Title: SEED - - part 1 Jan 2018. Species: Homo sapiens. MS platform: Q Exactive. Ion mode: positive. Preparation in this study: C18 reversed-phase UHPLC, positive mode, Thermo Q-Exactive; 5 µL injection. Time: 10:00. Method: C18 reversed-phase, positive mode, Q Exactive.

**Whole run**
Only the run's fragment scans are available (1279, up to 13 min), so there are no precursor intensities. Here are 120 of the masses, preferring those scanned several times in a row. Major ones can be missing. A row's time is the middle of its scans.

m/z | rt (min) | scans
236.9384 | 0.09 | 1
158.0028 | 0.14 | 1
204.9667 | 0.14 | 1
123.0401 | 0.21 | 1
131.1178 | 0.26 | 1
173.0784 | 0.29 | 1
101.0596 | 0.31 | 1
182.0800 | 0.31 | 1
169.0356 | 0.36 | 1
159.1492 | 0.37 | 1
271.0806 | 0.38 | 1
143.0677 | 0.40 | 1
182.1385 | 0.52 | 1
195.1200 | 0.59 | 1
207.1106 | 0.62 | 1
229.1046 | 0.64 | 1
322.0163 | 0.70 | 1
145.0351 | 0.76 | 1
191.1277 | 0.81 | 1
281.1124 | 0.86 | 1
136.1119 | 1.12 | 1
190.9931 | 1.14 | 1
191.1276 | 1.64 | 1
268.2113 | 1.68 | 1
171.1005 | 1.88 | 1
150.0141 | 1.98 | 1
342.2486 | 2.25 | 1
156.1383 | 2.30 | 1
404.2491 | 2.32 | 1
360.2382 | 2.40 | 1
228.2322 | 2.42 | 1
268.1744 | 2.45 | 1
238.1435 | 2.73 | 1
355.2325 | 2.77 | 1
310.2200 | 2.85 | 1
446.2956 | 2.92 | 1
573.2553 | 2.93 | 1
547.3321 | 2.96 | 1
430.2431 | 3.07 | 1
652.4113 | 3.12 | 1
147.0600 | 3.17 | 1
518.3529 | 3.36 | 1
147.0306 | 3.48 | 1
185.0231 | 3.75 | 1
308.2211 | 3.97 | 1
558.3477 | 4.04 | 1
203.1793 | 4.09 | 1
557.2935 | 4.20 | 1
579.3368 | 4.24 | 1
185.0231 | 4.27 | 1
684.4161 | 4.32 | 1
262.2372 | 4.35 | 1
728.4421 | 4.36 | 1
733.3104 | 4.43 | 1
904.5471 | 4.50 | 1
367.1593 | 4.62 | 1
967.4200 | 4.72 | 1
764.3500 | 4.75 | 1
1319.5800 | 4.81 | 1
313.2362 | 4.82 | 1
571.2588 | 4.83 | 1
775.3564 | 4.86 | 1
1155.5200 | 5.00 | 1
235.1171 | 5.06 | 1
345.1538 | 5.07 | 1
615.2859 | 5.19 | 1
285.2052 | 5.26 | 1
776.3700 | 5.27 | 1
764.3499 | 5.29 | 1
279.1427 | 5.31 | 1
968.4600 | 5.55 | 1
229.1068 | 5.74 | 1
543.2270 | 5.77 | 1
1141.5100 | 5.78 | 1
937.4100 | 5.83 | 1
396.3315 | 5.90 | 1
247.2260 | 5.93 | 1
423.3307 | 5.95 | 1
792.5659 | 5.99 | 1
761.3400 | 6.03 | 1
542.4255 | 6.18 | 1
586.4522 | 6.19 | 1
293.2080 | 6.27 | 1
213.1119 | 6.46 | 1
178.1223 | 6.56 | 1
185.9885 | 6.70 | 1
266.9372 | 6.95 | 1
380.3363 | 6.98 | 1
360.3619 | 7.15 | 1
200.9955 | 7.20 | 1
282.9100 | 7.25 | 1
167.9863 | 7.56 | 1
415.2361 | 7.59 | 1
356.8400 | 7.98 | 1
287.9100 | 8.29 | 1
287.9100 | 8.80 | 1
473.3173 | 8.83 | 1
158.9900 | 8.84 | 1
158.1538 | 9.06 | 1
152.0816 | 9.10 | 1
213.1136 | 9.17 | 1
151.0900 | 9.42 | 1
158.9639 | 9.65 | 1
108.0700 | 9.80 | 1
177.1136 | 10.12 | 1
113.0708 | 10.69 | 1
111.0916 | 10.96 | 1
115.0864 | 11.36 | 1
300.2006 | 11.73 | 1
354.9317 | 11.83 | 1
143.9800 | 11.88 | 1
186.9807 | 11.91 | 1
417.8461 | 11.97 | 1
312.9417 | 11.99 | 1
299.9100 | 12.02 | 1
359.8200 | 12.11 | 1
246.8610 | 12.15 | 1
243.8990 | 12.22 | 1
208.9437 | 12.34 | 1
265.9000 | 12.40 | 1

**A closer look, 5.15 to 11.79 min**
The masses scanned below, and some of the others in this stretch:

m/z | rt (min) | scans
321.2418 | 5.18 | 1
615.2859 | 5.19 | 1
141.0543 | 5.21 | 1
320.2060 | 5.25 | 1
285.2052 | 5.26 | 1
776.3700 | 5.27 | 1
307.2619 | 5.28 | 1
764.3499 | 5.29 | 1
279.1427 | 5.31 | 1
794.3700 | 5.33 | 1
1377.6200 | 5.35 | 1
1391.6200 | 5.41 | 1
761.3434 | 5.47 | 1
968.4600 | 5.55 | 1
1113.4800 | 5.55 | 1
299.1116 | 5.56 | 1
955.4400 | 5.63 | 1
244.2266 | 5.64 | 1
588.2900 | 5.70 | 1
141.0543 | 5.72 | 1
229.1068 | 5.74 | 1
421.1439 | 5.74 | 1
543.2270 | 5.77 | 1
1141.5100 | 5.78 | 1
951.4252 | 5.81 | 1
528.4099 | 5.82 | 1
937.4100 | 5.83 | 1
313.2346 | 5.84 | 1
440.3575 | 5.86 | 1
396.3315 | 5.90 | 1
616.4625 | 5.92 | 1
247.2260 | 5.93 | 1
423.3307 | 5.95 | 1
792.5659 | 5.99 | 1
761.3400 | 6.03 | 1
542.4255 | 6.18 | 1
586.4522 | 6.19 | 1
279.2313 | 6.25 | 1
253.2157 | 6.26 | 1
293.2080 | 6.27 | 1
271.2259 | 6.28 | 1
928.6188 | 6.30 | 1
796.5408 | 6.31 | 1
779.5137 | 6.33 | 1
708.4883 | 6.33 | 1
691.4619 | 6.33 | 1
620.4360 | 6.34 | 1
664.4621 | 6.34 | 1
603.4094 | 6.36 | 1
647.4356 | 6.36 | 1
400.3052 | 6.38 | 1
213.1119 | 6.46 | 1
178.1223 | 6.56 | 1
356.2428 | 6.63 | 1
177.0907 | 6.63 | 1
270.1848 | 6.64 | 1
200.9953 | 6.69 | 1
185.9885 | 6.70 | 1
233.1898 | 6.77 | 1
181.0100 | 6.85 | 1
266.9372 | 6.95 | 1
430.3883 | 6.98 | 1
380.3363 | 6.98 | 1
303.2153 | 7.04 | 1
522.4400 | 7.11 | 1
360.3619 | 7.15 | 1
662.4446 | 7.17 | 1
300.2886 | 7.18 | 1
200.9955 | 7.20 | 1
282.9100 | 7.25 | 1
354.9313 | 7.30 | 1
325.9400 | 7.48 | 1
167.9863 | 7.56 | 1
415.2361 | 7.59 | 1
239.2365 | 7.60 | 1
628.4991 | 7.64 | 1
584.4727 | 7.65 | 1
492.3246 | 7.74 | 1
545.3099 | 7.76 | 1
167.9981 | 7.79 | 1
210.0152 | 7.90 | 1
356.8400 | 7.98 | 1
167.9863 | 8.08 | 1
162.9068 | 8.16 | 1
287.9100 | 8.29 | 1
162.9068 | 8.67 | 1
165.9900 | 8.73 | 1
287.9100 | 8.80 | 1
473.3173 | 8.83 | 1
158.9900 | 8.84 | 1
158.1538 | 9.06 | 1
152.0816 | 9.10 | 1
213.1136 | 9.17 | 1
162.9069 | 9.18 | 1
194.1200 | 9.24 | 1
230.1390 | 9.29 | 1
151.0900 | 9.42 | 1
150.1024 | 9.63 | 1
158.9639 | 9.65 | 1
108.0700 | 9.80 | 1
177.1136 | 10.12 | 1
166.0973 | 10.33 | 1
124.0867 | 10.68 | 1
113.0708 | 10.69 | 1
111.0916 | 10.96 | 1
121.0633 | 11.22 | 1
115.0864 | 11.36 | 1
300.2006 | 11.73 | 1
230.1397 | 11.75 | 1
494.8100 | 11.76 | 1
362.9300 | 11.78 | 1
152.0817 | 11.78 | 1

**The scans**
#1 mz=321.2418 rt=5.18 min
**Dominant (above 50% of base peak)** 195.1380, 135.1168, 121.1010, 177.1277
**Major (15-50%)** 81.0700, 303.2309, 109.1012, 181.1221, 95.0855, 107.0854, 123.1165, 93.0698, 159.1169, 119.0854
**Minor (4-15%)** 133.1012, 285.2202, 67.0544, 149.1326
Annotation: Composition C20H33O3+; not identified further. Estimated probability 1.00.
Peak assignments:
- 303.2309 = C20H31O2+
- 285.2202 = C20H29O+
- 195.1380 = C12H19O2+
- 181.1221 = C11H17O2+
- 177.1277 = C12H17O+
- 159.1169 = C12H15+
- 149.1326 = C11H17+
- 135.1168 = C10H15+
- 133.1012 = C10H13+
- 123.1165 = C9H15+
- 121.1010 = C9H13+
- 119.0854 = C9H11+
- 109.1012 = C8H13+
- 107.0854 = C8H11+
- 95.0855 = C7H11+
- 93.0698 = C7H9+
- 81.0700 = C6H9+
- 67.0544 = C5H7+

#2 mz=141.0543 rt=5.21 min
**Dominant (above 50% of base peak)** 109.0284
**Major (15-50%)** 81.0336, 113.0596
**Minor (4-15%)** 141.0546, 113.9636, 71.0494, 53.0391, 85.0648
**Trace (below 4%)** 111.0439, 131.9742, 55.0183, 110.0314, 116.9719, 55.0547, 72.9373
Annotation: Composition C7H9O3+; not identified further. Estimated probability 1.00.
Peak assignments:
- 141.0546 = C7H9O3+ precursor
- 113.0596 = C6H9O2+
- 109.0284 = C6H5O2+
- 85.0648 = C5H9O+
- 81.0336 = C5H5O+
- 71.0494 = C4H7O+
- 53.0391 = C4H5+

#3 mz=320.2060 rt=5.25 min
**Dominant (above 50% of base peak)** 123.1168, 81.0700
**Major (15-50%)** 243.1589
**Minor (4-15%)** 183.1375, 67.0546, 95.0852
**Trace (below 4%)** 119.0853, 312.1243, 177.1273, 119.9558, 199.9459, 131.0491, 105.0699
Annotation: Composition C15H30NO6+; not identified further. Estimated probability 1.00.
Peak assignments:
- 243.1589 = C13H23O4+
- 183.1375 = C11H19O2+
- 123.1168 = C9H15+
- 95.0852 = C7H11+
- 81.0700 = C6H9+
- 67.0546 = C5H7+

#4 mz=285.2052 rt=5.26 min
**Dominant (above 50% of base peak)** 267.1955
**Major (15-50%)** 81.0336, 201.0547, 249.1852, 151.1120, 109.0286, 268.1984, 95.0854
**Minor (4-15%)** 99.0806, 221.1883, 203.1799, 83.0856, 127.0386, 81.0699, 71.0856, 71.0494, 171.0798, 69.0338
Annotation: Likely formula C16H28O4 ([M+H]+, ion C16H29O4+). Estimated probability 0.84.
Peak assignments:
- 267.1955 = C16H27O3+
- 249.1852 = C16H25O2+
- 203.1799 = C15H23+
- 151.1120 = C10H15O+
- 127.0386 = C6H7O3+
- 109.0286 = C6H5O2+
- 99.0806 = C6H11O+
- 95.0854 = C7H11+
- 83.0856 = C6H11+
- 81.0699 = C6H9+
- 81.0336 = C5H5O+
- 71.0856 = C5H11+
- 71.0494 = C4H7O+
- 69.0338 = C4H5O+

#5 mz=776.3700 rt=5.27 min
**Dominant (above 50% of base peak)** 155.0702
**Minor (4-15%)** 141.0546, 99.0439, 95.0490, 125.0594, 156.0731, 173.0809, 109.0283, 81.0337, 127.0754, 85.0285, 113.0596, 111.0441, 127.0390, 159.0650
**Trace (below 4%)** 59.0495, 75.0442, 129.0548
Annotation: Best ion formula, uncertain: C36H58NO17+. Estimated probability 0.58.
Possible structures for C36H54O17 [M+NH4]+ (probability):
- 0.14 COC1C(O)C(O)C(OC(=O)c2cc(CC=C(C)C)c(OC3OC(COC4OCC(O)C(O)C4O)C(O)C(O)C3O)c(CC=C(C)C)c2)C(OC)C1O
- 0.09 COC1C(O)C(OC)C(O)C(OC(=O)c2cc(CC=C(C)C)c(OC3OC(COC4OCC(O)C(O)C4O)C(O)C(O)C3O)c(CC=C(C)C)c2)C1O
- 0.77 none of these
Peak assignments:
- 173.0809 = C8H13O4+
- 159.0650 = C7H11O4+
- 155.0702 = C8H11O3+
- 141.0546 = C7H9O3+
- 127.0754 = C7H11O2+
- 127.0390 = C6H7O3+
- 125.0594 = C7H9O2+
- 113.0596 = C6H9O2+
- 111.0441 = C6H7O2+
- 109.0283 = C6H5O2+
- 99.0439 = C5H7O2+
- 95.0490 = C6H7O+
- 85.0285 = C4H5O2+
- 81.0337 = C5H5O+

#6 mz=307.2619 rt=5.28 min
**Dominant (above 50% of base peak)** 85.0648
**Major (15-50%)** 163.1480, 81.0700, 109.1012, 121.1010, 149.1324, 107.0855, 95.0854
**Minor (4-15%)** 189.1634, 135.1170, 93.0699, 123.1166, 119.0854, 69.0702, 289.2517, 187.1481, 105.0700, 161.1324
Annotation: Composition C20H35O2+; not identified further. Estimated probability 1.00.
Peak assignments:
- 289.2517 = C20H33O+
- 189.1634 = C14H21+
- 163.1480 = C12H19+
- 161.1324 = C12H17+
- 149.1324 = C11H17+
- 135.1170 = C10H15+
- 123.1166 = C9H15+
- 121.1010 = C9H13+
- 119.0854 = C9H11+
- 109.1012 = C8H13+
- 107.0855 = C8H11+
- 105.0700 = C8H9+
- 95.0854 = C7H11+
- 93.0699 = C7H9+
- 85.0648 = C5H9O+
- 81.0700 = C6H9+
- 69.0702 = C5H9+

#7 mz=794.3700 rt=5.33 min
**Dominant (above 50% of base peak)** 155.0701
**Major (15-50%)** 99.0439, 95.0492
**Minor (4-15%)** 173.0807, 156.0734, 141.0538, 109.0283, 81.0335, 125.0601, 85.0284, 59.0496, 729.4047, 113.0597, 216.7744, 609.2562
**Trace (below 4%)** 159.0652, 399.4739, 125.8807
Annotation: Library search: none. Formula: undetermined. Low-mass fragments fit 155.0701 C8H11O3+, 125.0601 C7H9O2+, 109.0283 C6H5O2+, 99.0439 C5H7O2+, 95.0492 C6H7O+, 85.0284 C4H5O2+, 81.0335 C5H5O+, 59.0496 C3H7O+.

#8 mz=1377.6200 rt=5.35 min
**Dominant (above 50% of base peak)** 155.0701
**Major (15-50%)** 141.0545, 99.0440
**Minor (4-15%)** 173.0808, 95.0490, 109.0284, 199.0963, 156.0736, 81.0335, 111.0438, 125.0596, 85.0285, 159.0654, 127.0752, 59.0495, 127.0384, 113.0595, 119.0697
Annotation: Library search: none. Formula: undetermined. Low-mass fragments fit 155.0701 C8H11O3+, 141.0545 C7H9O3+, 127.0752 C7H11O2+, 125.0596 C7H9O2+, 111.0438 C6H7O2+, 109.0284 C6H5O2+, 99.0440 C5H7O2+, 95.0490 C6H7O+, 85.0285 C4H5O2+, 81.0335 C5H5O+, 59.0495 C3H7O+.

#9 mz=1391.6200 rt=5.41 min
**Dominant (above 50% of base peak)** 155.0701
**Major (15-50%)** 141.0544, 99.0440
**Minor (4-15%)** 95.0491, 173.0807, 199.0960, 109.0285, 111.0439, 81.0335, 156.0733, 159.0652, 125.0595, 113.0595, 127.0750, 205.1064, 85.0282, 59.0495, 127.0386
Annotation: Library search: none. Formula: undetermined. Low-mass fragments fit 159.0652 C7H11O4+, 155.0701 C8H11O3+, 141.0544 C7H9O3+, 125.0595 C7H9O2+, 113.0595 C6H9O2+, 111.0439 C6H7O2+, 109.0285 C6H5O2+, 99.0440 C5H7O2+, 95.0491 C6H7O+, 85.0282 C4H5O2+, 81.0335 C5H5O+, 59.0495 C3H7O+.

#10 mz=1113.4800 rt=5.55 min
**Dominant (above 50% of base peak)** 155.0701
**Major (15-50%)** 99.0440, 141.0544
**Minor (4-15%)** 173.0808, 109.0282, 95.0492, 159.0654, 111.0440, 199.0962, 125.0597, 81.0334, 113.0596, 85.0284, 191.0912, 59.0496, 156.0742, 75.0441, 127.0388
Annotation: Composition C46H81O30+; not identified further. This ion alone may not settle the call. Estimated probability 0.91.
Peak assignments:
- 199.0962 = C10H15O4+
- 191.0912 = C8H15O5+
- 173.0808 = C8H13O4+
- 159.0654 = C7H11O4+
- 155.0701 = C8H11O3+
- 141.0544 = C7H9O3+
- 127.0388 = C6H7O3+
- 125.0597 = C7H9O2+
- 113.0596 = C6H9O2+
- 111.0440 = C6H7O2+
- 109.0282 = C6H5O2+
- 99.0440 = C5H7O2+
- 95.0492 = C6H7O+
- 85.0284 = C4H5O2+
- 81.0334 = C5H5O+
- 75.0441 = C3H7O2+
- 59.0496 = C3H7O+

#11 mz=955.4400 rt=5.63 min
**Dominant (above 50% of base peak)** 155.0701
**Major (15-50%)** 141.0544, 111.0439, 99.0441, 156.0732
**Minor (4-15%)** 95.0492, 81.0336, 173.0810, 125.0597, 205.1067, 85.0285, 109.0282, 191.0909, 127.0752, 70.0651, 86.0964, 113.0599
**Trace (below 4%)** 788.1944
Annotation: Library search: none. Formula: undetermined. Low-mass fragments fit 155.0701 C8H11O3+, 141.0544 C7H9O3+, 125.0597 C7H9O2+, 111.0439 C6H7O2+, 109.0282 C6H5O2+, 99.0441 C5H7O2+, 95.0492 C6H7O+, 85.0285 C4H5O2+, 81.0336 C5H5O+.

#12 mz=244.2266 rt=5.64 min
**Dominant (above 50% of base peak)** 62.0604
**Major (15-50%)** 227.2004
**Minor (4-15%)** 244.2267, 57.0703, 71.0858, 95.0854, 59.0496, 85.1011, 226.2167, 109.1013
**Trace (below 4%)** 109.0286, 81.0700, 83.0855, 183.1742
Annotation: [M+H]+, C14H29NO2, CCCCCCCCCCCC(=O)NCCO, N-lauroylethanolamine [level 2] Chain isomers are possible. Class: Organic nitrogen compounds > Organonitrogen compounds.
Peak assignments:
- 244.2267 = C14H30NO2+ precursor
- 227.2004 = C14H27O2+
- 226.2167 = C14H28NO+
- 183.1742 = C12H23O+
- 109.1013 = C8H13+
- 95.0854 = C7H11+
- 81.0700 = C6H9+
- 71.0858 = C5H11+
- 62.0604 = C2H8NO+
- 57.0703 = C4H9+

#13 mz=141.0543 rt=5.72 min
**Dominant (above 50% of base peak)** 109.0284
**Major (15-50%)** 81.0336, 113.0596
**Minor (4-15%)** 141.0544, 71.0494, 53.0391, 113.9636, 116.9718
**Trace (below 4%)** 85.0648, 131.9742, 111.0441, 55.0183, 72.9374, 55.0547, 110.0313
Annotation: Composition C7H9O3+; not identified further. Estimated probability 1.00.
Peak assignments:
- 141.0544 = C7H9O3+ precursor
- 113.0596 = C6H9O2+
- 109.0284 = C6H5O2+
- 81.0336 = C5H5O+
- 71.0494 = C4H7O+
- 53.0391 = C4H5+

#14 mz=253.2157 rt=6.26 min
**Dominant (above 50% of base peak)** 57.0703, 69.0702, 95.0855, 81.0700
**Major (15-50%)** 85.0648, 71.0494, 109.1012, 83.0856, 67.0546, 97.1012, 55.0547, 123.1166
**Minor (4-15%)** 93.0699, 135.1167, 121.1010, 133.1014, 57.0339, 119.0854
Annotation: Composition C16H29O2+; not identified further. Estimated probability 1.00. Class: Fatty Acyls.
Peak assignments:
- 135.1167 = C10H15+
- 133.1014 = C10H13+
- 123.1166 = C9H15+
- 121.1010 = C9H13+
- 119.0854 = C9H11+
- 109.1012 = C8H13+
- 97.1012 = C7H13+
- 95.0855 = C7H11+
- 93.0699 = C7H9+
- 85.0648 = C5H9O+
- 83.0856 = C6H11+
- 81.0700 = C6H9+
- 71.0494 = C4H7O+
- 69.0702 = C5H9+
- 67.0546 = C5H7+
- 57.0703 = C4H9+
- 57.0339 = C3H5O+
- 55.0547 = C4H7+

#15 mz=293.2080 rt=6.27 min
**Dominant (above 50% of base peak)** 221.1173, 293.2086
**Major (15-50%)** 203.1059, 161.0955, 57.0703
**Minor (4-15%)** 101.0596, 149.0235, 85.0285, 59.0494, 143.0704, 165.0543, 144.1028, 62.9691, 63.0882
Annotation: Composition C16H30NaO3+; not identified further. This ion alone may not settle the call. Some main peaks are unassigned, so the spectrum may be mixed.

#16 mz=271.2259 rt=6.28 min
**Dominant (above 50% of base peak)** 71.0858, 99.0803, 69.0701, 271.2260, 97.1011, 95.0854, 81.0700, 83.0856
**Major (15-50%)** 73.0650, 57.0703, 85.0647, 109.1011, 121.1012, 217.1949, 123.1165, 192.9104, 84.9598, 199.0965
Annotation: Composition C16H31O3+; not identified further. Estimated probability 1.00.
Peak assignments:
- 271.2260 = C16H31O3+ precursor
- 217.1949 = C16H25+
- 123.1165 = C9H15+
- 121.1012 = C9H13+
- 109.1011 = C8H13+
- 99.0803 = C6H11O+
- 97.1011 = C7H13+
- 95.0854 = C7H11+
- 85.0647 = C5H9O+
- 83.0856 = C6H11+
- 81.0700 = C6H9+
- 73.0650 = C4H9O+
- 71.0858 = C5H11+
- 69.0701 = C5H9+
- 57.0703 = C4H9+

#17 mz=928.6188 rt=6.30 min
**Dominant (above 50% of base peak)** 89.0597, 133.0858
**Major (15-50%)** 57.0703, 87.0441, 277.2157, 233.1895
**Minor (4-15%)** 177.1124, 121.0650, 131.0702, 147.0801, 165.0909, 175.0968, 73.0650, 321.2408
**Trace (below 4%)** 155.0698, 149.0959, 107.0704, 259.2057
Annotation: Tentatively CC(C)(C)CC(C)(C)c1ccc(OCCOCCOCCOCCOCCOCCOCCOCCOCCOCCOCCOCCOCCOCCOCCOCCO)cc1 or a related isomer (C46H86O17, [M+NH4]+). Estimated probability 0.51.
Possible structures for C46H86O17 [M+NH4]+ (probability):
- 0.35 CC(C)(C)CC(C)(C)c1ccc(OCCOCCOCCOCCOCCOCCOCCOCCOCCOCCOCCOCCOCCOCCOCCOCCO)cc1
- 0.25 CCCCCCCCc1ccc(OCCOCCOCCOCCOCCOCCOCCOCCOCCOCCOCCOCCOCCOCCOCCOCCO)cc1
- 0.40 none of these
Peak assignments:
- 321.2408 = C20H33O3+
- 277.2157 = C18H29O2+
- 233.1895 = C16H25O+
- 177.1124 = C8H17O4+
- 175.0968 = C8H15O4+
- 165.0909 = C10H13O2+
- 147.0801 = C10H11O+
- 133.0858 = C6H13O3+
- 131.0702 = C6H11O3+
- 121.0650 = C8H9O+
- 89.0597 = C4H9O2+
- 87.0441 = C4H7O2+
- 73.0650 = C4H9O+
- 57.0703 = C4H9+

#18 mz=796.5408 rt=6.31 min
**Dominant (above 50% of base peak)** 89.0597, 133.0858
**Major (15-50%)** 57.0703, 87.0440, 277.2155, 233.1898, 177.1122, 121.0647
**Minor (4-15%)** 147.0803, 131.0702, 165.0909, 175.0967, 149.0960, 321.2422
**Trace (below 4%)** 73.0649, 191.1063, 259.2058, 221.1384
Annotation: Likely formula C40H74O14 ([M+NH4]+, ion C40H78NO14+). Estimated probability 0.98. Class: Benzene and substituted derivatives.
Possible structures for C40H74O14 [M+NH4]+ (probability):
- 0.48 Triton X-100.13, CC(C)(C)CC(C)(C)c1ccc(OCCOCCOCCOCCOCCOCCOCCOCCOCCOCCOCCOCCOCCO)cc1
- 0.15 CCCCCCCCc1ccc(OCCOCCOCCOCCOCCOCCOCCOCCOCCOCCOCCOCCOCCO)cc1
- 0.37 none of these
Peak assignments:
- 321.2422 = C20H33O3+
- 277.2155 = C18H29O2+
- 233.1898 = C16H25O+
- 177.1122 = C8H17O4+
- 175.0967 = C8H15O4+
- 165.0909 = C10H13O2+
- 149.0960 = C10H13O+
- 147.0803 = C10H11O+
- 133.0858 = C6H13O3+
- 131.0702 = C6H11O3+
- 121.0647 = C8H9O+
- 89.0597 = C4H9O2+
- 87.0440 = C4H7O2+
- 57.0703 = C4H9+

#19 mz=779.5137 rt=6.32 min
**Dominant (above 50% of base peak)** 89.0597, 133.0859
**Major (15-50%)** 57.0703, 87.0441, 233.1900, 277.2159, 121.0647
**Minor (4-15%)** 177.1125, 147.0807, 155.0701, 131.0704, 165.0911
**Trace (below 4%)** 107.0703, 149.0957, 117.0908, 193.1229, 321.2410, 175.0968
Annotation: Comes out with scan 18, and the two masses fit one molecule, C40H74O14, as [M+NH4]+ there and [M+H]+ here. [M+H]+ of C40H74O14; best candidate, uncertain: Triton X-100.13, CC(C)(C)CC(C)(C)c1ccc(OCCOCCOCCOCCOCCOCCOCCOCCOCCOCCOCCOCCOCCO)cc1. Estimated probability 0.54. Class: Benzene and substituted derivatives.
Possible structures for C40H74O14 [M+H]+ (probability):
- 0.54 Triton X-100.13, CC(C)(C)CC(C)(C)c1ccc(OCCOCCOCCOCCOCCOCCOCCOCCOCCOCCOCCOCCOCCO)cc1
- 0.05 CCCCCCCCc1ccc(OCCOCCOCCOCCOCCOCCOCCOCCOCCOCCOCCOCCOCCO)cc1
- 0.41 none of these
Peak assignments:
- 277.2159 = C18H29O2+
- 233.1900 = C16H25O+
- 177.1125 = C8H17O4+
- 165.0911 = C10H13O2+
- 155.0701 = C8H11O3+
- 147.0807 = C10H11O+
- 133.0859 = C6H13O3+
- 131.0704 = C6H11O3+
- 121.0647 = C8H9O+
- 89.0597 = C4H9O2+
- 87.0441 = C4H7O2+
- 57.0703 = C4H9+

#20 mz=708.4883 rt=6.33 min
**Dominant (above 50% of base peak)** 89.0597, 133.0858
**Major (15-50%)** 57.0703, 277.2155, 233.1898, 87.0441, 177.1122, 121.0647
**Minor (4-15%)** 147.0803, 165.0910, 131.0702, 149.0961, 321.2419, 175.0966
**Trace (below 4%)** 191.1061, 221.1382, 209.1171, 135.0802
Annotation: Likely Octoxynol-11, CC(C)(C)CC(C)(C)c1ccc(OCCOCCOCCOCCOCCOCCOCCOCCOCCOCCOCCO)cc1 (C36H66O12, [M+NH4]+). Estimated probability 0.75. Class: Benzene and substituted derivatives.
Possible structures for C36H66O12 [M+NH4]+ (probability):
- 0.75 Octoxynol-11, CC(C)(C)CC(C)(C)c1ccc(OCCOCCOCCOCCOCCOCCOCCOCCOCCOCCOCCO)cc1
- 0.03 CCCCCCCCc1ccc(OCCOCCOCCOCCOCCOCCOCCOCCOCCOCCOCCO)cc1
- 0.22 none of these
Peak assignments:
- 321.2419 = C20H33O3+ (piece *CCOCCOCCOc1ccc(C(C)(C)CC(C)(C)C)cc1)
- 277.2155 = C18H29O2+ (piece *CCOCCOc1ccc(C(C)(C)CC(C)(C)C)cc1)
- 233.1898 = C16H25O+ (piece *CCOc1ccc(C(C)(C)CC(C)(C)C)cc1)
- 177.1122 = C8H17O4+ (piece *CCOCCOCCOCCO)
- 175.0966 = C8H15O4+
- 165.0910 = C10H13O2+
- 149.0961 = C10H13O+
- 147.0803 = C10H11O+
- 133.0858 = C6H13O3+ (piece *CCOCCOCCO)
- 131.0702 = C6H11O3+
- 121.0647 = C8H9O+
- 89.0597 = C4H9O2+ (piece *CCOCCO)
- 87.0441 = C4H7O2+
- 57.0703 = C4H9+ (piece *C(C)(C)C)

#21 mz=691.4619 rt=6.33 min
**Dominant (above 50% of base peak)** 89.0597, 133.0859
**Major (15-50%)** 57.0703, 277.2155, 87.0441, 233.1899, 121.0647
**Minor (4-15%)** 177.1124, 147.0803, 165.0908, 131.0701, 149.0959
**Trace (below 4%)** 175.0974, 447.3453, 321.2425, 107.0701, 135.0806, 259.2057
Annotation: Elutes with scan 20, and together they fit one molecule, C36H66O12, as [M+NH4]+ there and [M+H]+ here. [M+H]+ of C36H66O12; best candidate, uncertain: Octoxynol-11, CC(C)(C)CC(C)(C)c1ccc(OCCOCCOCCOCCOCCOCCOCCOCCOCCOCCOCCO)cc1. Estimated probability 0.53. Class: Benzene and substituted derivatives.
Possible structures for C36H66O12 [M+H]+ (probability):
- 0.53 Octoxynol-11, CC(C)(C)CC(C)(C)c1ccc(OCCOCCOCCOCCOCCOCCOCCOCCOCCOCCOCCO)cc1
- 0.05 CCCCCCCCc1ccc(OCCOCCOCCOCCOCCOCCOCCOCCOCCOCCOCCO)cc1
- 0.42 none of these
Peak assignments:
- 277.2155 = C18H29O2+
- 233.1899 = C16H25O+
- 177.1124 = C8H17O4+
- 165.0908 = C10H13O2+
- 149.0959 = C10H13O+
- 147.0803 = C10H11O+
- 133.0859 = C6H13O3+
- 131.0701 = C6H11O3+
- 121.0647 = C8H9O+
- 89.0597 = C4H9O2+
- 87.0441 = C4H7O2+
- 57.0703 = C4H9+

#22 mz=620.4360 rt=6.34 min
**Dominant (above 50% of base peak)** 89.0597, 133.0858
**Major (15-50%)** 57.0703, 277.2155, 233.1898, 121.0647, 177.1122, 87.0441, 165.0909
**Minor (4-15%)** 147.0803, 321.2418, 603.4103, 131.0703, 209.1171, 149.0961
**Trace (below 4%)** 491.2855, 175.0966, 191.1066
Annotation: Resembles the [M+NH4]+ spectrum of Nonoxynol-9 (CCCCCCCCCc1ccc(OCCOCCOCCOCCOCCOCCOCCOCCOCCO)cc1, m/z 634.4525); the precursor differs by -CH2. Formula C32H58O10, [M+NH4]+. Suggests one CH2 fewer (demethylated form or lower homolog).
Peak assignments:
- 603.4103 = C32H59O10+
- 491.2855 = C24H43O10+
- 321.2418 = C20H33O3+
- 277.2155 = C18H29O2+
- 233.1898 = C16H25O+
- 209.1171 = C12H17O3+
- 191.1066 = C12H15O2+
- 177.1122 = C8H17O4+
- 175.0966 = C8H15O4+
- 165.0909 = C10H13O2+
- 149.0961 = C10H13O+
- 147.0803 = C10H11O+
- 133.0858 = C6H13O3+
- 131.0703 = C6H11O3+
- 121.0647 = C8H9O+
- 89.0597 = C4H9O2+
- 87.0441 = C4H7O2+
- 57.0703 = C4H9+

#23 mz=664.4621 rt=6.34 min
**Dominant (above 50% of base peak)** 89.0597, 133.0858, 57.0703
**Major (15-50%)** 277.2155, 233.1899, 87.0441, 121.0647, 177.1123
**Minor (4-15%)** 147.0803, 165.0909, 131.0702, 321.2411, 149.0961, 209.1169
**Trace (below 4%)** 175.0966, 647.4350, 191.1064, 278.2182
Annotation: Level 3: related to the [M+NH4]+ ion of Nonoxynol-9, CCCCCCCCCc1ccc(OCCOCCOCCOCCOCCOCCOCCOCCOCCO)cc1, with +CH2O (+30.0106 Da). That gives C34H62O11 ([M+NH4]+). The scaffold is a hypothesis.
Peak assignments:
- 647.4350 = C34H63O11+
- 321.2411 = C20H33O3+
- 277.2155 = C18H29O2+
- 209.1169 = C12H17O3+
- 191.1064 = C12H15O2+
- 177.1123 = C8H17O4+
- 175.0966 = C8H15O4+
- 165.0909 = C10H13O2+
- 149.0961 = C10H13O+
- 147.0803 = C10H11O+
- 133.0858 = C6H13O3+
- 131.0702 = C6H11O3+
- 121.0647 = C8H9O+
- 89.0597 = C4H9O2+
- 87.0441 = C4H7O2+
- 57.0703 = C4H9+

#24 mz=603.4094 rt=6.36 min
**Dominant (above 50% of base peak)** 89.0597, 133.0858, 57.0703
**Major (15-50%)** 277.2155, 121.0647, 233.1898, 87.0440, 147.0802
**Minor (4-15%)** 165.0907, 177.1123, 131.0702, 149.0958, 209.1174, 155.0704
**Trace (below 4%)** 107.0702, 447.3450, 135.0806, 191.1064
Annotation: Comes out with scan 22, and the two masses fit one molecule, C32H58O10, as [M+NH4]+ there and [M+H]+ here. [M+H]+ of C32H58O10; best candidate, uncertain: Igepal CA, CC(C)(C)CC(C)(C)c1ccc(OCCOCCOCCOCCOCCOCCOCCOCCOCCO)cc1. Estimated probability 0.58. Class: Benzene and substituted derivatives.
Possible structures for C32H58O10 [M+H]+ (probability):
- 0.58 Igepal CA, CC(C)(C)CC(C)(C)c1ccc(OCCOCCOCCOCCOCCOCCOCCOCCOCCO)cc1
- 0.42 none of these
Peak assignments:
- 277.2155 = C18H29O2+
- 233.1898 = C16H25O+
- 209.1174 = C12H17O3+
- 177.1123 = C8H17O4+
- 165.0907 = C10H13O2+
- 155.0704 = C8H11O3+
- 149.0958 = C10H13O+
- 147.0802 = C10H11O+
- 133.0858 = C6H13O3+
- 131.0702 = C6H11O3+
- 121.0647 = C8H9O+
- 89.0597 = C4H9O2+
- 87.0440 = C4H7O2+
- 57.0703 = C4H9+

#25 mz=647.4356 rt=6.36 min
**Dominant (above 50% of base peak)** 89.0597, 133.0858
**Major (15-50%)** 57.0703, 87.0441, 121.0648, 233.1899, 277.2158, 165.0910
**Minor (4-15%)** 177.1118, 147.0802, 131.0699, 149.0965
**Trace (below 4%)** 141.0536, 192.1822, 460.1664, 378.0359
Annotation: Appears at about the same time as scan 23, and together they fit one molecule, C34H62O11, as [M+NH4]+ there and [M+H]+ here. So this ion is probably C34H63O11+.
Possible structures for C34H62O11 [M+H]+ (probability):
- 0.46 Oxtoxynol-10, CC(C)(C)CC(C)(C)c1ccc(OCCOCCOCCOCCOCCOCCOCCOCCOCCOCCO)cc1
- 0.54 none of these
Peak assignments:
- 277.2158 = C18H29O2+
- 233.1899 = C16H25O+
- 177.1118 = C8H17O4+
- 165.0910 = C10H13O2+
- 149.0965 = C10H13O+
- 147.0802 = C10H11O+
- 133.0858 = C6H13O3+
- 131.0699 = C6H11O3+
- 121.0648 = C8H9O+
- 89.0597 = C4H9O2+
- 87.0441 = C4H7O2+
- 57.0703 = C4H9+

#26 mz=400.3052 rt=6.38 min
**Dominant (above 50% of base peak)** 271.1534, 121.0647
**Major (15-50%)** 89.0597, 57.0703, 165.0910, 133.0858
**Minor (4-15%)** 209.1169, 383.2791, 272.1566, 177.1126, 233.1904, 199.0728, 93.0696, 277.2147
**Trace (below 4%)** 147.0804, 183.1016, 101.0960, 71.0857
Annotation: Likely Triton X-45(n=4), CC(C)(C)CC(C)(C)c1ccc(OCCOCCOCCOCCO)cc1 (C22H38O5, [M+NH4]+). Estimated probability 0.80. Class: Benzene and substituted derivatives.
Possible structures for C22H38O5 [M+NH4]+ (probability):
- 0.80 Triton X-45(n=4), CC(C)(C)CC(C)(C)c1ccc(OCCOCCOCCOCCO)cc1
- 0.20 none of these
Peak assignments:
- 383.2791 = C22H39O5+
- 271.1534 = C14H23O5+ (piece *c1ccc(OCCOCCOCCOCCO)cc1)
- 209.1169 = C12H17O3+
- 165.0910 = C10H13O2+
- 121.0647 = C8H9O+
- 93.0696 = C7H9+
- 57.0703 = C4H9+ (piece *C(C)(C)C)

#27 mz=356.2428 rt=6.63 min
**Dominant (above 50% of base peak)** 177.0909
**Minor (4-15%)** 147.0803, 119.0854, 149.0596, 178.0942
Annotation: [M+NH4]+ of C19H30O5: Piperonyl butoxide, CCCCOCCOCCOCc1cc2c(cc1CCC)OCO2. Estimated probability 0.92. Class: Benzodioxoles.
Possible structures for C19H30O5 [M+NH4]+ (probability):
- 0.92 Piperonyl butoxide, CCCCOCCOCCOCc1cc2c(cc1CCC)OCO2
- 0.08 none of these
Peak assignments:
- 177.0909 = C11H13O2+ (piece *Cc1cc2c(cc1CCC)OCO2)
- 149.0596 = C9H9O2+
- 147.0803 = C10H11O+
- 119.0854 = C9H11+

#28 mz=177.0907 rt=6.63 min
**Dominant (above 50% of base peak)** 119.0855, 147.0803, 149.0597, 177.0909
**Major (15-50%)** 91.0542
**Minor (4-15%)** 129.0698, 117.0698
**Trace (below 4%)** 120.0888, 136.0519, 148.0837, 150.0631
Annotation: Composition C11H13O2+; not identified further. Estimated probability 1.00. Class: Benzodioxoles.
Peak assignments:
- 177.0909 = C11H13O2+ precursor
- 149.0597 = C9H9O2+
- 147.0803 = C10H11O+
- 129.0698 = C10H9+
- 119.0855 = C9H11+
- 117.0698 = C9H9+
- 91.0542 = C7H7+

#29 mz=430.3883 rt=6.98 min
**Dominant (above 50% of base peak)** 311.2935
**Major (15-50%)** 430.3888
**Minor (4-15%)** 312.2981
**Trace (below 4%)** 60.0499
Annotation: Best ion formula, uncertain: C25H52NO4+. Estimated probability 0.89.
Peak assignments:
- 430.3888 = C25H52NO4+ precursor
- 311.2935 = C20H39O2+

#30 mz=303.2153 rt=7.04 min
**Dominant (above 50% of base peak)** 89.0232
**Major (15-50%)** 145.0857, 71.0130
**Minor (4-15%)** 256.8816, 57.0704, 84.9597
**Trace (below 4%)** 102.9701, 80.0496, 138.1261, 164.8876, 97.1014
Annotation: [M+H]+ of C16H30O5; best candidate, uncertain: dibutyl 2-butoxybutanedioate, CCCCOC(=O)CC(OCCCC)C(=O)OCCCC. Estimated probability 0.59.
Possible structures for C16H30O5 [M+H]+ (probability):
- 0.59 dibutyl 2-butoxybutanedioate, CCCCOC(=O)CC(OCCCC)C(=O)OCCCC
- 0.09 bis(2-methylpropyl) 2-(2-methylpropoxy)butanedioate, CC(C)COC(=O)CC(OCC(C)C)C(=O)OCC(C)C
- 0.32 none of these
Peak assignments:
- 145.0857 = C7H13O3+
- 89.0232 = C3H5O3+
- 71.0130 = C3H3O2+
- 57.0704 = C4H9+

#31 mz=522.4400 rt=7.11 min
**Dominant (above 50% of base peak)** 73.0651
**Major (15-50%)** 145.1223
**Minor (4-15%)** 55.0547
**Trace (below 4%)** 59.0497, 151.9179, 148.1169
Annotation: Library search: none. Formula: undetermined. Low-mass fragments fit 145.1223 C8H17O2+, 73.0651 C4H9O+, 55.0547 C4H7+.

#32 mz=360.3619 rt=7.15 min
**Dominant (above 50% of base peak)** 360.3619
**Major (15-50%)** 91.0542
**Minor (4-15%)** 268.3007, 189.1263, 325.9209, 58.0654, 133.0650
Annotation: Composition C25H46N+; not identified further. Estimated probability 1.00. Class: Benzene and substituted derivatives.
Peak assignments:
- 360.3619 = C25H46N+ precursor
- 268.3007 = C18H38N+
- 91.0542 = C7H7+
- 58.0654 = C3H8N+

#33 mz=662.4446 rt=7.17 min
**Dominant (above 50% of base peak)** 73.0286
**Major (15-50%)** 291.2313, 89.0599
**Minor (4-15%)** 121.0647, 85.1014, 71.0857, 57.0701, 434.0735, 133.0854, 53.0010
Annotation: Likely formula C34H60O11 ([M+NH4]+, ion C34H64NO11+). Estimated probability 0.90. Class: Benzene and substituted derivatives.
Possible structures for C34H60O11 [M+NH4]+ (probability):
- 0.14 CCCCCCCCCc1ccc(OCCOCCOCCOCCOCCOCCOCCOCCOCCOC=O)cc1 (in silico)
- 0.13 CCCCCCCCCc1ccc(OCCOCCOCCOCCOCCOCCOCCOCCOCCC(=O)O)cc1
- 0.05 CCCCCCCCCc1ccc(OCCOCCOCCOCCOCCOCCOCCOCCOCC(=O)OC)cc1
- 0.68 none of these
Peak assignments:
- 291.2313 = C19H31O2+
- 133.0854 = C6H13O3+
- 121.0647 = C8H9O+
- 89.0599 = C4H9O2+
- 85.1014 = C6H13+
- 73.0286 = C3H5O2+
- 71.0857 = C5H11+
- 57.0701 = C4H9+

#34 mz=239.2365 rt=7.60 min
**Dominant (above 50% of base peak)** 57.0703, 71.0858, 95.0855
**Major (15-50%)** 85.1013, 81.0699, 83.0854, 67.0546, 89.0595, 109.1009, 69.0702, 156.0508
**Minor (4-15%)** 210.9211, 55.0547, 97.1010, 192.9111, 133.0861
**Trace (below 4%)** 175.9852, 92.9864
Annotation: Composition C16H31O+; not identified further. Estimated probability 1.00. Class: Fatty Acyls.
Peak assignments:
- 109.1009 = C8H13+
- 97.1010 = C7H13+
- 95.0855 = C7H11+
- 85.1013 = C6H13+
- 83.0854 = C6H11+
- 81.0699 = C6H9+
- 71.0858 = C5H11+
- 69.0702 = C5H9+
- 67.0546 = C5H7+
- 57.0703 = C4H9+
- 55.0547 = C4H7+

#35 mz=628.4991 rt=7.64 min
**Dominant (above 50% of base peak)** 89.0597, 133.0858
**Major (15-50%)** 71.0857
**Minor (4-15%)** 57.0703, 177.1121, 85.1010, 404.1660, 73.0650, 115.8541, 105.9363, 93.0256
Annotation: Likely formula C32H66O10 ([M+NH4]+, ion C32H70NO10+). Estimated probability 0.95. Class: Organooxygen compounds.
Possible structures for C32H66O10 [M+NH4]+ (probability):
- 0.50 CCCCCCCCCCCCCCOCCOCCOCCOCCOCCOCCOCCOCCOCCO
- 0.50 none of these
Peak assignments:
- 177.1121 = C8H17O4+
- 133.0858 = C6H13O3+
- 89.0597 = C4H9O2+
- 85.1010 = C6H13+
- 73.0650 = C4H9O+
- 71.0857 = C5H11+
- 57.0703 = C4H9+

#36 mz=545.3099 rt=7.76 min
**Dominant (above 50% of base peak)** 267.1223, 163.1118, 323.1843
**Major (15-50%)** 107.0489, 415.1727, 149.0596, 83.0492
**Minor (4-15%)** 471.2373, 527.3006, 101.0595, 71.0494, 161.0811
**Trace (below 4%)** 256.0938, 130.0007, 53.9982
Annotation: Composition C31H45O8+; not identified further. Estimated probability 1.00. Class: Benzene and substituted derivatives.
Peak assignments:
- 527.3006 = C31H43O7+
- 471.2373 = C27H35O7+
- 323.1843 = C18H27O5+
- 267.1223 = C14H19O5+
- 163.1118 = C11H15O+
- 161.0811 = C7H13O4+
- 149.0596 = C9H9O2+
- 107.0489 = C7H7O+
- 101.0595 = C5H9O2+
- 83.0492 = C5H7O+
- 71.0494 = C4H7O+

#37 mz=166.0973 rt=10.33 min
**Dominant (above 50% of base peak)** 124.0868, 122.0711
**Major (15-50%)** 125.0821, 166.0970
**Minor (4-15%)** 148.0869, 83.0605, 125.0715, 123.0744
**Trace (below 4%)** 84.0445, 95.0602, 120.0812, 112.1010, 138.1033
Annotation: Likely formula C8H11N3O ([M+H]+, ion C8H12N3O+). Estimated probability 0.88.
Possible structures for C8H11N3O [M+H]+ (probability):
- 0.05 N-[(2-methylpyrimidin-4-yl)methyl]acetamide, CC(=O)NCc1ccnc(C)n1
- 0.05 CC(=O)Cc1cnc(C)nc1N (in silico)
- 0.03 Cc1ncc(CCC=O)c(N)n1 (in silico)
- 0.87 none of these
Peak assignments:
- 166.0970 = C8H12N3O+ precursor
- 148.0869 = C8H10N3+
- 125.0715 = C6H9N2O+
- 124.0868 = C6H10N3+
- 122.0711 = C6H8N3+
- 83.0605 = C4H7N2+

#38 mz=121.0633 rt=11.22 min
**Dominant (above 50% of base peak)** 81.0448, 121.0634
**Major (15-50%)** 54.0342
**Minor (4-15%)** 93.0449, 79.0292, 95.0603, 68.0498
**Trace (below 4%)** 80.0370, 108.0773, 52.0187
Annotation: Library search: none. Formula: undetermined. Low-mass fragments fit 93.0449 C5H5N2+, 81.0448 C4H5N2+, 79.0292 C4H3N2+, 68.0498 C4H6N+, 54.0342 C3H4N+.

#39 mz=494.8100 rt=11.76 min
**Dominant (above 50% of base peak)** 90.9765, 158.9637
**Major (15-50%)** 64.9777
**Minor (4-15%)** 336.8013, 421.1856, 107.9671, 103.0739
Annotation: Likely inorganic or metal-containing ion. Estimated probability 0.80.

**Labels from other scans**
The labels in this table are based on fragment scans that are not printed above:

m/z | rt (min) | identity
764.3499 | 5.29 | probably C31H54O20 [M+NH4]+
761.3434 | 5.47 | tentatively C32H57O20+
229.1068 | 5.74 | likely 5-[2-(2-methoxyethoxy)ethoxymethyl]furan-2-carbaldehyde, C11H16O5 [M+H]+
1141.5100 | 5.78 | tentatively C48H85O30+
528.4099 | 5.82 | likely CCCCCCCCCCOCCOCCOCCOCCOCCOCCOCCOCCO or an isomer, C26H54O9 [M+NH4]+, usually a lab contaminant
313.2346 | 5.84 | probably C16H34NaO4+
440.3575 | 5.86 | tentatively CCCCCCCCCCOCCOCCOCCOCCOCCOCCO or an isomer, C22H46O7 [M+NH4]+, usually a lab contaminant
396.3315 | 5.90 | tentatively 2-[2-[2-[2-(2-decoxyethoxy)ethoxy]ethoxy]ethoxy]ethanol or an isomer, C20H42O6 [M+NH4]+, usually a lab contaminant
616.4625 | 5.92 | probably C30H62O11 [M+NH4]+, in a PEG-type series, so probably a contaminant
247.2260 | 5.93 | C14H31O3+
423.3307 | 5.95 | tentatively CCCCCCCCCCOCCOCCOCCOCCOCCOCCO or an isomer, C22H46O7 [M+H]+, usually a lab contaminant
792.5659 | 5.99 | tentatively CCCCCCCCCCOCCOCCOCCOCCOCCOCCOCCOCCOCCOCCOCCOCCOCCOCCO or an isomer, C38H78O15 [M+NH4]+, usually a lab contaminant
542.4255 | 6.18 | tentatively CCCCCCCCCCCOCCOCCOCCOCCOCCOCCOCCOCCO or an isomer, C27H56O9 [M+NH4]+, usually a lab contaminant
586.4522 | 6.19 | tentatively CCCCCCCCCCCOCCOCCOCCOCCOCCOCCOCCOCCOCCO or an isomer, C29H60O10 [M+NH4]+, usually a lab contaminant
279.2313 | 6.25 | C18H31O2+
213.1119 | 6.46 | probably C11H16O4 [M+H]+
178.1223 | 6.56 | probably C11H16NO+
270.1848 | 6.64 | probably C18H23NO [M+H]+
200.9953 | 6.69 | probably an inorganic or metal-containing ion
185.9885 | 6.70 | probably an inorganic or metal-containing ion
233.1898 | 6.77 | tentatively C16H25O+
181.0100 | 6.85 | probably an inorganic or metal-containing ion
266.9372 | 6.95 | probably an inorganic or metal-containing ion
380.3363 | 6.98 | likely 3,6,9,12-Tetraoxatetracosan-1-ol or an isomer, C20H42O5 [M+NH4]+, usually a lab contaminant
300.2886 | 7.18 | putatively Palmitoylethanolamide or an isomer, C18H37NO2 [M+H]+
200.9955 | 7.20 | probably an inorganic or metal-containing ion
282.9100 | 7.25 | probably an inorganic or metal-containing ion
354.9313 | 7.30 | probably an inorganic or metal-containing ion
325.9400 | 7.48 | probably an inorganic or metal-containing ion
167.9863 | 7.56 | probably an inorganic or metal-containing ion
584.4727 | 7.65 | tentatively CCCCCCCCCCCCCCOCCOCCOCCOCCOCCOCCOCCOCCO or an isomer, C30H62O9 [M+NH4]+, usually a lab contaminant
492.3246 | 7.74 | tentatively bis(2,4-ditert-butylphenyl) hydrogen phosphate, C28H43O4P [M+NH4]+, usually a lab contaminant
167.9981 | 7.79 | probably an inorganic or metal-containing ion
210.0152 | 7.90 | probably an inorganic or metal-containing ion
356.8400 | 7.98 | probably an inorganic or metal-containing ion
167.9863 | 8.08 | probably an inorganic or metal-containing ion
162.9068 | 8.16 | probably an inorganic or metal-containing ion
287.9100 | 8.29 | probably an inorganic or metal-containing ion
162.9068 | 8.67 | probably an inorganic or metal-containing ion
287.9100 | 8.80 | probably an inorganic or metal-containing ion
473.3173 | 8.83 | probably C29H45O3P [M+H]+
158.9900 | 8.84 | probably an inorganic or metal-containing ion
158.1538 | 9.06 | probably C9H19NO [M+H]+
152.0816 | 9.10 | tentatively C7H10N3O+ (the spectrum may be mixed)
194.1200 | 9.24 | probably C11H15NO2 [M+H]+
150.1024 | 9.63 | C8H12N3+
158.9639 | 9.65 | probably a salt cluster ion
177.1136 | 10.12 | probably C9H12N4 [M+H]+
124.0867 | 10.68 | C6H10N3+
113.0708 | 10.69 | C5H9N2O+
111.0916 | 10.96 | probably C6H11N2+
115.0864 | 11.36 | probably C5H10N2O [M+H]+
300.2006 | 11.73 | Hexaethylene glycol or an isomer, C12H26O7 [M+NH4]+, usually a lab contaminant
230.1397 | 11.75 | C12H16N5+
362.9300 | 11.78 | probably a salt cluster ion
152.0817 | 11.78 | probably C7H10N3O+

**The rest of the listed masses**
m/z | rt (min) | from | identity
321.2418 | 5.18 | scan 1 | C20H33O3+
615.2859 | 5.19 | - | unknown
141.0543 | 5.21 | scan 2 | C7H9O3+
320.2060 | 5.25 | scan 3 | C15H30NO6+
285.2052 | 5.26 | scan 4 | probably C16H28O4 [M+H]+
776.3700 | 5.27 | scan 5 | tentatively C36H58NO17+
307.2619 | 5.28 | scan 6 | C20H35O2+
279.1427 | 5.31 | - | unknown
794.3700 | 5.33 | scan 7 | unknown
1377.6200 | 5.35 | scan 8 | unknown
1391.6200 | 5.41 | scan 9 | unknown
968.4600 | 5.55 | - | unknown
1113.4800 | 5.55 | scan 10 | probably C46H81O30+
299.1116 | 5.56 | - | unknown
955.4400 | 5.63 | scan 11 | unknown
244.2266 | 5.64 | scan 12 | putatively N-lauroylethanolamine or an isomer, C14H29NO2 [M+H]+
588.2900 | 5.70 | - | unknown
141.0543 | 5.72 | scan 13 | C7H9O3+
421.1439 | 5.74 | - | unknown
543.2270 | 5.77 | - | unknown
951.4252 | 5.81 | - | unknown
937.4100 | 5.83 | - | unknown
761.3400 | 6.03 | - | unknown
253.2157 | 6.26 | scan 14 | C16H29O2+
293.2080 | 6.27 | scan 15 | probably C16H30NaO3+ (the spectrum may be mixed)
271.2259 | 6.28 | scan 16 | C16H31O3+
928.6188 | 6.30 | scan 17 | tentatively CC(C)(C)CC(C)(C)c1ccc(OCCOCCOCCOCCOCCOCCOCCOCCOCCOCCOCCOCCOCCOCCOCCOCCO)cc1 or an isomer, C46H86O17 [M+NH4]+, usually a lab contaminant
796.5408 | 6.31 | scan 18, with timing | probably [M+NH4]+ of the molecule that gives 779.5137 (tentatively Triton X-100.13), usually a lab contaminant
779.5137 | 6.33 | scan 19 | tentatively Triton X-100.13, C40H74O14 [M+H]+, usually a lab contaminant
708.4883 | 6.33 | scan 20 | likely Octoxynol-11, C36H66O12 [M+NH4]+, usually a lab contaminant
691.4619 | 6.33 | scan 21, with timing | probably [M+H]+ of the molecule that gives 708.4883 (likely Octoxynol-11), usually a lab contaminant
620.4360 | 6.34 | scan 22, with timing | probably [M+NH4]+ of the molecule that gives 603.4094 (tentatively Igepal CA), usually a lab contaminant
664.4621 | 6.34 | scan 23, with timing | probably [M+NH4]+ of the molecule that gives 647.4356 (C34H62O11)
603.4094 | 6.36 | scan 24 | tentatively Igepal CA, C32H58O10 [M+H]+, usually a lab contaminant
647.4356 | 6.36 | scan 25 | probably C34H62O11 [M+H]+
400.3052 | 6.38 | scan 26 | likely Triton X-45(n=4), C22H38O5 [M+NH4]+, usually a lab contaminant
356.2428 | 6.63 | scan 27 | Piperonyl butoxide, C19H30O5 [M+NH4]+
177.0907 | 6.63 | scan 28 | C11H13O2+
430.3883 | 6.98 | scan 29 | tentatively C25H52NO4+
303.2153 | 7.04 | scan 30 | tentatively dibutyl 2-butoxybutanedioate, C16H30O5 [M+H]+, usually a lab contaminant
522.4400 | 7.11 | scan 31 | unknown
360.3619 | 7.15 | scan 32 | C25H46N+
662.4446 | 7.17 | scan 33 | probably C34H60O11 [M+NH4]+
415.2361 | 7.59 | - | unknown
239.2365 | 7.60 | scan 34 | C16H31O+
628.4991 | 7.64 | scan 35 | probably C32H66O10 [M+NH4]+
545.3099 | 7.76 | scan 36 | C31H45O8+
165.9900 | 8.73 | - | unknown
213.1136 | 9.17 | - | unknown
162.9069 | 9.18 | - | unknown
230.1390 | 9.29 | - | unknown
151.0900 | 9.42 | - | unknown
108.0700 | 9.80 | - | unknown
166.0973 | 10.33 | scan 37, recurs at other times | probably C8H11N3O [M+H]+ (perhaps background, or a peak's tail)
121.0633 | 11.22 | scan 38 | unknown
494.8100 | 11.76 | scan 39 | probably an inorganic or metal-containing ion

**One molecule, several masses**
- At 6.33 min, 2 masses probably come from one molecule, tentatively Triton X-100.13 (C40H74O14), usually a lab contaminant: 779.5137 [M+H]+ and 796.5408 [M+NH4]+.
- At 6.33 min, 2 masses probably come from one molecule, likely Octoxynol-11 (C36H66O12), usually a lab contaminant: 708.4883 [M+NH4]+ and 691.4619 [M+H]+.
- At 6.36 min, 2 masses probably come from one molecule, tentatively Igepal CA (C32H58O10), usually a lab contaminant: 603.4094 [M+H]+ and 620.4360 [M+NH4]+.
- At 6.36 min, 2 masses probably come from one molecule, C34H62O11: 647.4356 [M+H]+ and 664.4621 [M+NH4]+.